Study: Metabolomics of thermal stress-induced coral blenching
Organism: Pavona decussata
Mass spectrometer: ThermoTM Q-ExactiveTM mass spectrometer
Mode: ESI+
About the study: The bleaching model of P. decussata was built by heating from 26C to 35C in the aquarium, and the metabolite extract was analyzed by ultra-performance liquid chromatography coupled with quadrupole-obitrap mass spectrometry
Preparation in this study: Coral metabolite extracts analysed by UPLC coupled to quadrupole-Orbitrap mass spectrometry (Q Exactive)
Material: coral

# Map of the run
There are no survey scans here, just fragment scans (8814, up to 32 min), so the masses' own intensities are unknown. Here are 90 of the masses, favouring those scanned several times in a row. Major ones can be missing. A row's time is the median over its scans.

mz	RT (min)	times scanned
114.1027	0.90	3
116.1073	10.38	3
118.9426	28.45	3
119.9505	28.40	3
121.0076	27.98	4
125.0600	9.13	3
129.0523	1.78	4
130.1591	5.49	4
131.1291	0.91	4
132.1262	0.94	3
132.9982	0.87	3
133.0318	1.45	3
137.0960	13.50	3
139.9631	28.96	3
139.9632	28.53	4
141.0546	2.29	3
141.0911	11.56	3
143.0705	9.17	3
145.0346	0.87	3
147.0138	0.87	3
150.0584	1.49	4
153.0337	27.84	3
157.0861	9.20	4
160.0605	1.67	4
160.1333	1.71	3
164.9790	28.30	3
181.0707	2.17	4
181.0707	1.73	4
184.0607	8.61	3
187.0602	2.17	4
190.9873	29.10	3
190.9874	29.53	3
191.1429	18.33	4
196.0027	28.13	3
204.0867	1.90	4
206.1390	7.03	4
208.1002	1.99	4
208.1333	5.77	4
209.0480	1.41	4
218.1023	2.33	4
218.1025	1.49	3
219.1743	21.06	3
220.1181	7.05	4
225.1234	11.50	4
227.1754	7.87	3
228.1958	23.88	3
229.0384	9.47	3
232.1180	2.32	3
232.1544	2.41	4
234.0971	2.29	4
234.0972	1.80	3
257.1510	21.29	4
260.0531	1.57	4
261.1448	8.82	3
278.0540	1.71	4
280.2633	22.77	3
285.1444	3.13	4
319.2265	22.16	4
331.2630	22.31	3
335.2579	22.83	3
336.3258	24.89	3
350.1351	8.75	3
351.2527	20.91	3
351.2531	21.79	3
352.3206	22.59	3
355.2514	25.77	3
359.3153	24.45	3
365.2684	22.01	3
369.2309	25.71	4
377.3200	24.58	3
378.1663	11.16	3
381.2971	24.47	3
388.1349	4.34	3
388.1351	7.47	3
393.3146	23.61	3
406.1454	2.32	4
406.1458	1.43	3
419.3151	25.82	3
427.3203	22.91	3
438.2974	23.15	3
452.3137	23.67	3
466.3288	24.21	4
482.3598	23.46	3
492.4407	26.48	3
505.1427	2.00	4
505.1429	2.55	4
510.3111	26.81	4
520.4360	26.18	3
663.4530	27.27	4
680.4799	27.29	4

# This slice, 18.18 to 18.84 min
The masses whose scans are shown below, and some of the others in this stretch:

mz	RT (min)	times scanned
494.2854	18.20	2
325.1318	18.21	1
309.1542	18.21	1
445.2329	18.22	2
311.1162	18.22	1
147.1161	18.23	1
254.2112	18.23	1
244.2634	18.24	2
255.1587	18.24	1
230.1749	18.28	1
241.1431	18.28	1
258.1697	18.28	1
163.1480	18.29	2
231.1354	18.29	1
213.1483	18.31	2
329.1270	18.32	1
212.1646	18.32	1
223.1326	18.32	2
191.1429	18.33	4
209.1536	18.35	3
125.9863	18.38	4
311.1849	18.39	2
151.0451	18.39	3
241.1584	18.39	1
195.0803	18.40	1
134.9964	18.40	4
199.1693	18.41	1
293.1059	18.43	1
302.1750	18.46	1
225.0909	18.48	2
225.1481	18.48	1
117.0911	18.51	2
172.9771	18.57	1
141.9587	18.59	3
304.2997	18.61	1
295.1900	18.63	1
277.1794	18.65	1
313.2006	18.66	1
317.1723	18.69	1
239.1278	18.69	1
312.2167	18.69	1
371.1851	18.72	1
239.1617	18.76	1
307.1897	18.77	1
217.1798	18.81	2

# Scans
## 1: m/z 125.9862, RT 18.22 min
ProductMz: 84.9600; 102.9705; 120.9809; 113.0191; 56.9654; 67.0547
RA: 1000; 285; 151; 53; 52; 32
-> Likely calcium adduct ion: CaC3H4NO2+. (p = 0.65)

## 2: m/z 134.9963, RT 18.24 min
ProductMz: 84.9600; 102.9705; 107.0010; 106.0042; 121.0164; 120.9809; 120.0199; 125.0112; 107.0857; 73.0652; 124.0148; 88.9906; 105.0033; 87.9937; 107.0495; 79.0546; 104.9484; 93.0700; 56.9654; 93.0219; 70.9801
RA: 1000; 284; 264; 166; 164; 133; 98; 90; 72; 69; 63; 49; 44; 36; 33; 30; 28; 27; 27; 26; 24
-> Reads as metal adduct ion. (p = 0.83)

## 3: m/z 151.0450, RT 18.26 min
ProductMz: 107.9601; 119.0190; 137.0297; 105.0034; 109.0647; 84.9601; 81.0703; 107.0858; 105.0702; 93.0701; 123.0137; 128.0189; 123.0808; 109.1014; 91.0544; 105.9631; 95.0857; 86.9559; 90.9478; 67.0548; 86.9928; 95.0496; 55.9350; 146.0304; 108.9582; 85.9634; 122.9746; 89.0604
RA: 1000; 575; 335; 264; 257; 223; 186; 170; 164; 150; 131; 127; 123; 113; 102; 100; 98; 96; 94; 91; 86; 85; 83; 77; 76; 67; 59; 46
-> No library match. No confident formula. Precursor loses C2H4 to 123.0137, CH4O to 119.0190, C2H6O to 105.0034. By mass alone: 105.0702 C8H9+, 91.0544 C7H7+.

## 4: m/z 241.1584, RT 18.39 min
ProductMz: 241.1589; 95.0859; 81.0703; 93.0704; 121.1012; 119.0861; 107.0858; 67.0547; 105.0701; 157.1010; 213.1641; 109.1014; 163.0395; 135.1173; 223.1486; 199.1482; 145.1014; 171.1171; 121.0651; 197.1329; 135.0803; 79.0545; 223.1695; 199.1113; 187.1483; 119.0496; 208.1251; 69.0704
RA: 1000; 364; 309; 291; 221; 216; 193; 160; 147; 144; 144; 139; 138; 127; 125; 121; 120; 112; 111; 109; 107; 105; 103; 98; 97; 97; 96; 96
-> Ion formula C17H21O+; adduct and structure open. (p = 0.99).
Peaks:
241.1589 C17H21O+ (precursor)
223.1486 C17H19+
213.1641 C16H21+
208.1251 C16H16+•
199.1482 C15H19+
199.1113 C14H15O+
197.1329 C15H17+
187.1483 C14H19+
171.1171 C13H15+
157.1010 C12H13+
145.1014 C11H13+
135.1173 C10H15+
135.0803 C9H11O+
121.1012 C9H13+
121.0651 C8H9O+
119.0861 C9H11+
119.0496 C8H7O+
109.1014 C8H13+
107.0858 C8H11+
105.0701 C8H9+
95.0859 C7H11+
93.0704 C7H9+
81.0703 C6H9+
79.0545 C6H7+
69.0704 C5H9+
67.0547 C5H7+

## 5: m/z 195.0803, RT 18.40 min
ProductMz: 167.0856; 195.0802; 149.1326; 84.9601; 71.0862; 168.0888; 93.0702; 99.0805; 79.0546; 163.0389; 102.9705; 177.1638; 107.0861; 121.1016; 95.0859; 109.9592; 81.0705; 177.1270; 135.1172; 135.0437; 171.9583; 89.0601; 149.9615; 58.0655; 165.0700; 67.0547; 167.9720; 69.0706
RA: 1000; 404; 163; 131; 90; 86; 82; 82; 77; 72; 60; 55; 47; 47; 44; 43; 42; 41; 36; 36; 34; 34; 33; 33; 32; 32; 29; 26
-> Ion formula C14H11O+; adduct and structure open. (p = 1.00).
Peaks:
195.0802 C14H11O+ (precursor)
167.0856 C13H11+
79.0546 C6H7+

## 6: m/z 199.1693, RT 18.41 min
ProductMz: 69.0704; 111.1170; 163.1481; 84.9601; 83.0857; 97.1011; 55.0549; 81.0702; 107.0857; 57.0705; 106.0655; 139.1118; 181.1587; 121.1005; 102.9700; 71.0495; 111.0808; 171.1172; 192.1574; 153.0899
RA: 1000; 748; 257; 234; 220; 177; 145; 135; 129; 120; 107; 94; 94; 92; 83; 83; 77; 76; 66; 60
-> Ion formula C12H23O2+; adduct and structure open. (p = 1.00).
Peaks:
181.1587 C12H21O+
163.1481 C12H19+
139.1118 C9H15O+
121.1005 C9H13+
111.1170 C8H15+
111.0808 C7H11O+
107.0857 C8H11+
97.1011 C7H13+
83.0857 C6H11+
81.0702 C6H9+
71.0495 C4H7O+
69.0704 C5H9+
57.0705 C4H9+
55.0549 C4H7+

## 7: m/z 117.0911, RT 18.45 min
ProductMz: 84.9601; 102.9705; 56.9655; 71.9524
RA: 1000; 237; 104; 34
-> Ion formula probably C6H13O2+. Much of the strong signal is not assigned to this ion.

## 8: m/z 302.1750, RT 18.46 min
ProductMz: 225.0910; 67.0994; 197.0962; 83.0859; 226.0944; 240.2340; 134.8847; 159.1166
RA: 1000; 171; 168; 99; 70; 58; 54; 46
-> Ion formula C18H24NO3+; adduct and structure open. (p = 0.99).
Peaks:
225.0910 C15H13O2+
197.0962 C14H13O+
159.1166 C12H15+
83.0859 C6H11+

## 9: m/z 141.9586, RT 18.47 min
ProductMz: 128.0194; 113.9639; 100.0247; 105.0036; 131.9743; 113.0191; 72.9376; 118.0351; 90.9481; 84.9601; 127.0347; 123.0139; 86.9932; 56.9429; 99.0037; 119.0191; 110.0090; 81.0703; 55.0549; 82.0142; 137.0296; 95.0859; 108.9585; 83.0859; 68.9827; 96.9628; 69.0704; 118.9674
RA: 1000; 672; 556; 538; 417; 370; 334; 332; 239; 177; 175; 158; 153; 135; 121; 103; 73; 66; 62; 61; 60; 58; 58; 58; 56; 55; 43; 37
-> Likely iron adduct ion: FeC3H4NO2+. (p = 0.93)

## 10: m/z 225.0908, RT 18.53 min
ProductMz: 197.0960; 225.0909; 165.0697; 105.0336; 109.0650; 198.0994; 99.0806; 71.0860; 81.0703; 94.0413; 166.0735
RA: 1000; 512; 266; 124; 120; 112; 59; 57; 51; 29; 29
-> Ion formula C15H13O2+; adduct and structure open. (p = 1.00).
Peaks:
225.0909 C15H13O2+ (precursor)
197.0960 C14H13O+
165.0697 C13H9+
109.0650 C7H9O+
105.0336 C7H5O+

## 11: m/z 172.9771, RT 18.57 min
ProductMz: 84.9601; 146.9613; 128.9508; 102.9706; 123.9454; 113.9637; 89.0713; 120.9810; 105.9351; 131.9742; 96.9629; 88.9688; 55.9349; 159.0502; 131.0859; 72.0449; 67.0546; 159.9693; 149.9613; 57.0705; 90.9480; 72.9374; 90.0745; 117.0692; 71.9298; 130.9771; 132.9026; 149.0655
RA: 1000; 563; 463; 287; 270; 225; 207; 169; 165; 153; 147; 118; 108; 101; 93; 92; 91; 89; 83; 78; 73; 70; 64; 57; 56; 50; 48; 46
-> Reads as inorganic or metal-containing ion. (p = 0.80)

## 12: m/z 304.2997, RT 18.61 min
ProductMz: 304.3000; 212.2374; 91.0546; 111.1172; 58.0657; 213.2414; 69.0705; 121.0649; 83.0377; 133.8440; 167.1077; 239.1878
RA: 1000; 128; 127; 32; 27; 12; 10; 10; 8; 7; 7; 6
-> Ion formula C21H38N+; adduct and structure open. (p = 1.00). Class: Benzene and substituted derivatives.
Peaks:
304.3000 C21H38N+ (precursor)
212.2374 C14H30N+
111.1172 C8H15+
91.0546 C7H7+
69.0705 C5H9+
58.0657 C3H8N+

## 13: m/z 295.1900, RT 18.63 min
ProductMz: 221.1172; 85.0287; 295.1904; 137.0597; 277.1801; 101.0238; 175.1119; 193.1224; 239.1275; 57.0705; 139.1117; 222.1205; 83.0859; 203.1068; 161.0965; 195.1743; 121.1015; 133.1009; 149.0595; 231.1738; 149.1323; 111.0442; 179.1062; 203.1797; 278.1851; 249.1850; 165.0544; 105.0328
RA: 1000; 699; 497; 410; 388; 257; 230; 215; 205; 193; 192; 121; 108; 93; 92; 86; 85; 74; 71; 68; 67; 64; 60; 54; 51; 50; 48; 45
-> Ion formula C17H27O4+; adduct and structure open. (p = 1.00).
Peaks:
295.1904 C17H27O4+ (precursor)
277.1801 C17H25O3+
249.1850 C16H25O2+
239.1275 C13H19O4+
231.1738 C16H23O+
221.1172 C13H17O3+
203.1797 C15H23+
195.1743 C13H23O+
193.1224 C12H17O2+
179.1062 C11H15O2+
175.1119 C12H15O+
165.0544 C9H9O3+
161.0965 C11H13O+
149.1323 C11H17+
149.0595 C9H9O2+
139.1117 C9H15O+
137.0597 C8H9O2+
133.1009 C10H13+
121.1015 C9H13+
111.0442 C6H7O2+
105.0328 C7H5O+
101.0238 C4H5O3+
85.0287 C4H5O2+
83.0859 C6H11+
57.0705 C4H9+

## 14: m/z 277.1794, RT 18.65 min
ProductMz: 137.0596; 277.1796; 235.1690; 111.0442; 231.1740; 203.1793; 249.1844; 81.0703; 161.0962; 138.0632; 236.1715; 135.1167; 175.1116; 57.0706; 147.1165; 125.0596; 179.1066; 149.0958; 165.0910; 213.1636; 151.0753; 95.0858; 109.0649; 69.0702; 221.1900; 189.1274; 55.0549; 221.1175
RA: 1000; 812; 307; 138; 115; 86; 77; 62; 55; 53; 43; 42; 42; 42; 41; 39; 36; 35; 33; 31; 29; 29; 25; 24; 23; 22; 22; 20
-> Ion formula C17H25O3+; adduct and structure open. (p = 1.00).
Peaks:
277.1796 C17H25O3+ (precursor)
249.1844 C16H25O2+
235.1690 C15H23O2+
231.1740 C16H23O+
203.1793 C15H23+
175.1116 C12H15O+
161.0962 C11H13O+
147.1165 C11H15+
137.0596 C8H9O2+
135.1167 C10H15+
111.0442 C6H7O2+
81.0703 C6H9+
57.0706 C4H9+

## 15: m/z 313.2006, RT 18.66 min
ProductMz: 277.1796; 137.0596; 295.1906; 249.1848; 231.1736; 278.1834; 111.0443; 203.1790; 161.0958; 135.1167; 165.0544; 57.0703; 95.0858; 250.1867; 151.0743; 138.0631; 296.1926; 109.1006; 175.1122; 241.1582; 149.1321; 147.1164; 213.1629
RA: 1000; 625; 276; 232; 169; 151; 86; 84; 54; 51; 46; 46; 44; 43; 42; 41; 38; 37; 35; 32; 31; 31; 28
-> Ion formula C17H29O5+; adduct and structure open. (p = 0.98).
Peaks:
295.1906 C17H27O4+
277.1796 C17H25O3+
249.1848 C16H25O2+
203.1790 C15H23+
165.0544 C9H9O3+
161.0958 C11H13O+
137.0596 C8H9O2+
135.1167 C10H15+
111.0443 C6H7O2+
95.0858 C7H11+
57.0703 C4H9+

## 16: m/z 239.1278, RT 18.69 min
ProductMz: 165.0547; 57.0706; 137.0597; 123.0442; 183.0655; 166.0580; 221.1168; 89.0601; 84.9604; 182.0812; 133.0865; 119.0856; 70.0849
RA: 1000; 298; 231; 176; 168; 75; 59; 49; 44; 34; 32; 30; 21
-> Ion formula C13H19O4+; adduct and structure open. (p = 1.00).
Peaks:
221.1168 C13H17O3+
183.0655 C9H11O4+
165.0547 C9H9O3+
137.0597 C8H9O2+
123.0442 C7H7O2+
89.0601 C4H9O2+
57.0706 C4H9+

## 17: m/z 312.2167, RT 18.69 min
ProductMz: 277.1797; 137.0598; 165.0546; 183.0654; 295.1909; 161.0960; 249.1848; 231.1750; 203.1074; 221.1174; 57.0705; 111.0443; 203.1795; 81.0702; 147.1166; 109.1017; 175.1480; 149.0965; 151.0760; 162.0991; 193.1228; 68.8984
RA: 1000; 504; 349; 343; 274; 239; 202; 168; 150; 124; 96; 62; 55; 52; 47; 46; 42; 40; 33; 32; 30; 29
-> Likely formula C17H26O4 ([M+NH4]+, ion C17H30NO4+). (p = 0.98).
Peaks:
295.1909 C17H27O4+
277.1797 C17H25O3+
249.1848 C16H25O2+
231.1750 C16H23O+
203.1795 C15H23+
183.0654 C9H11O4+
175.1480 C13H19+
165.0546 C9H9O3+
161.0960 C11H13O+
147.1166 C11H15+
137.0598 C8H9O2+
111.0443 C6H7O2+
109.1017 C8H13+
81.0702 C6H9+
57.0705 C4H9+

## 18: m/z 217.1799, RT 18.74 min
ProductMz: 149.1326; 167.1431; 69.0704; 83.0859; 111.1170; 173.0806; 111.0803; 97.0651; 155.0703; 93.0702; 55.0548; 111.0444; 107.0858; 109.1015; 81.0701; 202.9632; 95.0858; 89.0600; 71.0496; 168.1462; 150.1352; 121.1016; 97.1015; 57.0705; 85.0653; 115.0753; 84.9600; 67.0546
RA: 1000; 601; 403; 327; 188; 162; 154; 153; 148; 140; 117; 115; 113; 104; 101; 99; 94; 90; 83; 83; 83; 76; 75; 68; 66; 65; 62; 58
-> Likely formula C12H24O3 ([M+H]+, ion C12H25O3+). (p = 0.98).
Peaks:
167.1431 C11H19O+
149.1326 C11H17+
121.1016 C9H13+
115.0753 C6H11O2+
111.1170 C8H15+
111.0803 C7H11O+
109.1015 C8H13+
107.0858 C8H11+
97.1015 C7H13+
97.0651 C6H9O+
95.0858 C7H11+
93.0702 C7H9+
85.0653 C5H9O+
83.0859 C6H11+
81.0701 C6H9+
71.0496 C4H7O+
69.0704 C5H9+
67.0546 C5H7+
57.0705 C4H9+
55.0548 C4H7+

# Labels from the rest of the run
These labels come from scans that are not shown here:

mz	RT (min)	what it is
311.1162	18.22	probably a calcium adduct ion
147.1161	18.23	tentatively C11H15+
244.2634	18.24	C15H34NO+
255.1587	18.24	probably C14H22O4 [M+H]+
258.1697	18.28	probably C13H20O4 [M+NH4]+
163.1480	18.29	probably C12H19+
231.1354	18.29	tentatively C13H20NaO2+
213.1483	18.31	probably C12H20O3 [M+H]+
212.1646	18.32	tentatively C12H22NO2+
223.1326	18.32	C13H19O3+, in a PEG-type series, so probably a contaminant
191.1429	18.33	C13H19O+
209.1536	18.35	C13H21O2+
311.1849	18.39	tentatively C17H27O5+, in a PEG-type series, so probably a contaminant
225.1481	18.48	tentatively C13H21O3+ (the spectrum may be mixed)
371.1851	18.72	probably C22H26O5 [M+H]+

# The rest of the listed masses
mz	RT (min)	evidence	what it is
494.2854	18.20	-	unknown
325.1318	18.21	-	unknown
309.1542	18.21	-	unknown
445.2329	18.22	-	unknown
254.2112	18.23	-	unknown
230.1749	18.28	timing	probably [M+NH4]+ of the molecule that gives 213.1483 (C12H20O3)
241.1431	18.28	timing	probably [M+H]+ of the molecule that gives 258.1697 (C13H20O4)
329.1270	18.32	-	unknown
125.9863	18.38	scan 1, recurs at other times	probably a calcium adduct ion (perhaps background, or a peak's tail)
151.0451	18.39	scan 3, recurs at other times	unknown (perhaps background, or a peak's tail)
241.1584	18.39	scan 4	C17H21O+
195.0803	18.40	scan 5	C14H11O+
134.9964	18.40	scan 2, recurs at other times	probably a metal adduct ion (perhaps background, or a peak's tail)
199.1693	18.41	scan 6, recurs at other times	C12H23O2+ (perhaps background, or a peak's tail)
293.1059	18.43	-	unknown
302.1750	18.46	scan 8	C18H24NO3+
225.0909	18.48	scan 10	C15H13O2+
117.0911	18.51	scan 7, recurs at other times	tentatively C6H13O2+ (the spectrum may be mixed) (perhaps background, or a peak's tail)
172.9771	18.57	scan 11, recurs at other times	probably an inorganic or metal-containing ion (perhaps background, or a peak's tail)
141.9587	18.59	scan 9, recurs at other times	probably an iron adduct ion (perhaps background, or a peak's tail)
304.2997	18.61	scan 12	C21H38N+
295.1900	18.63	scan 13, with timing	probably [M+H]+ of the molecule that gives 312.2167 (C17H26O4)
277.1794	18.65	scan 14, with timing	probably [M+H-H2O]+ of the molecule that gives 312.2167 (C17H26O4)
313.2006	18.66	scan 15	C17H29O5+
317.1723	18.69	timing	probably [M+Na]+ of the molecule that gives 312.2167 (C17H26O4)
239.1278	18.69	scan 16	C13H19O4+
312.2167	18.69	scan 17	probably C17H26O4 [M+NH4]+
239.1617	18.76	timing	probably [M+Na]+ of the molecule that gives 217.1798 (C12H24O3)
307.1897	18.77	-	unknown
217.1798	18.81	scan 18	probably C12H24O3 [M+H]+

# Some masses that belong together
- At 18.28 min, 2 masses probably come from one molecule, C13H20O4: 258.1697 [M+NH4]+ and 241.1431 [M+H]+.
- At 18.31 min, 2 masses probably come from one molecule, C12H20O3: 213.1483 [M+H]+ and 230.1749 [M+NH4]+.
- At 18.69 min, 4 masses probably come from one molecule, C17H26O4: 312.2167 [M+NH4]+, 295.1900 [M+H]+, 317.1723 [M+Na]+ and 277.1794 [M+H-H2O]+.
- At 18.81 min, 2 masses probably come from one molecule, C12H24O3: 217.1798 [M+H]+ and 239.1617 [M+Na]+.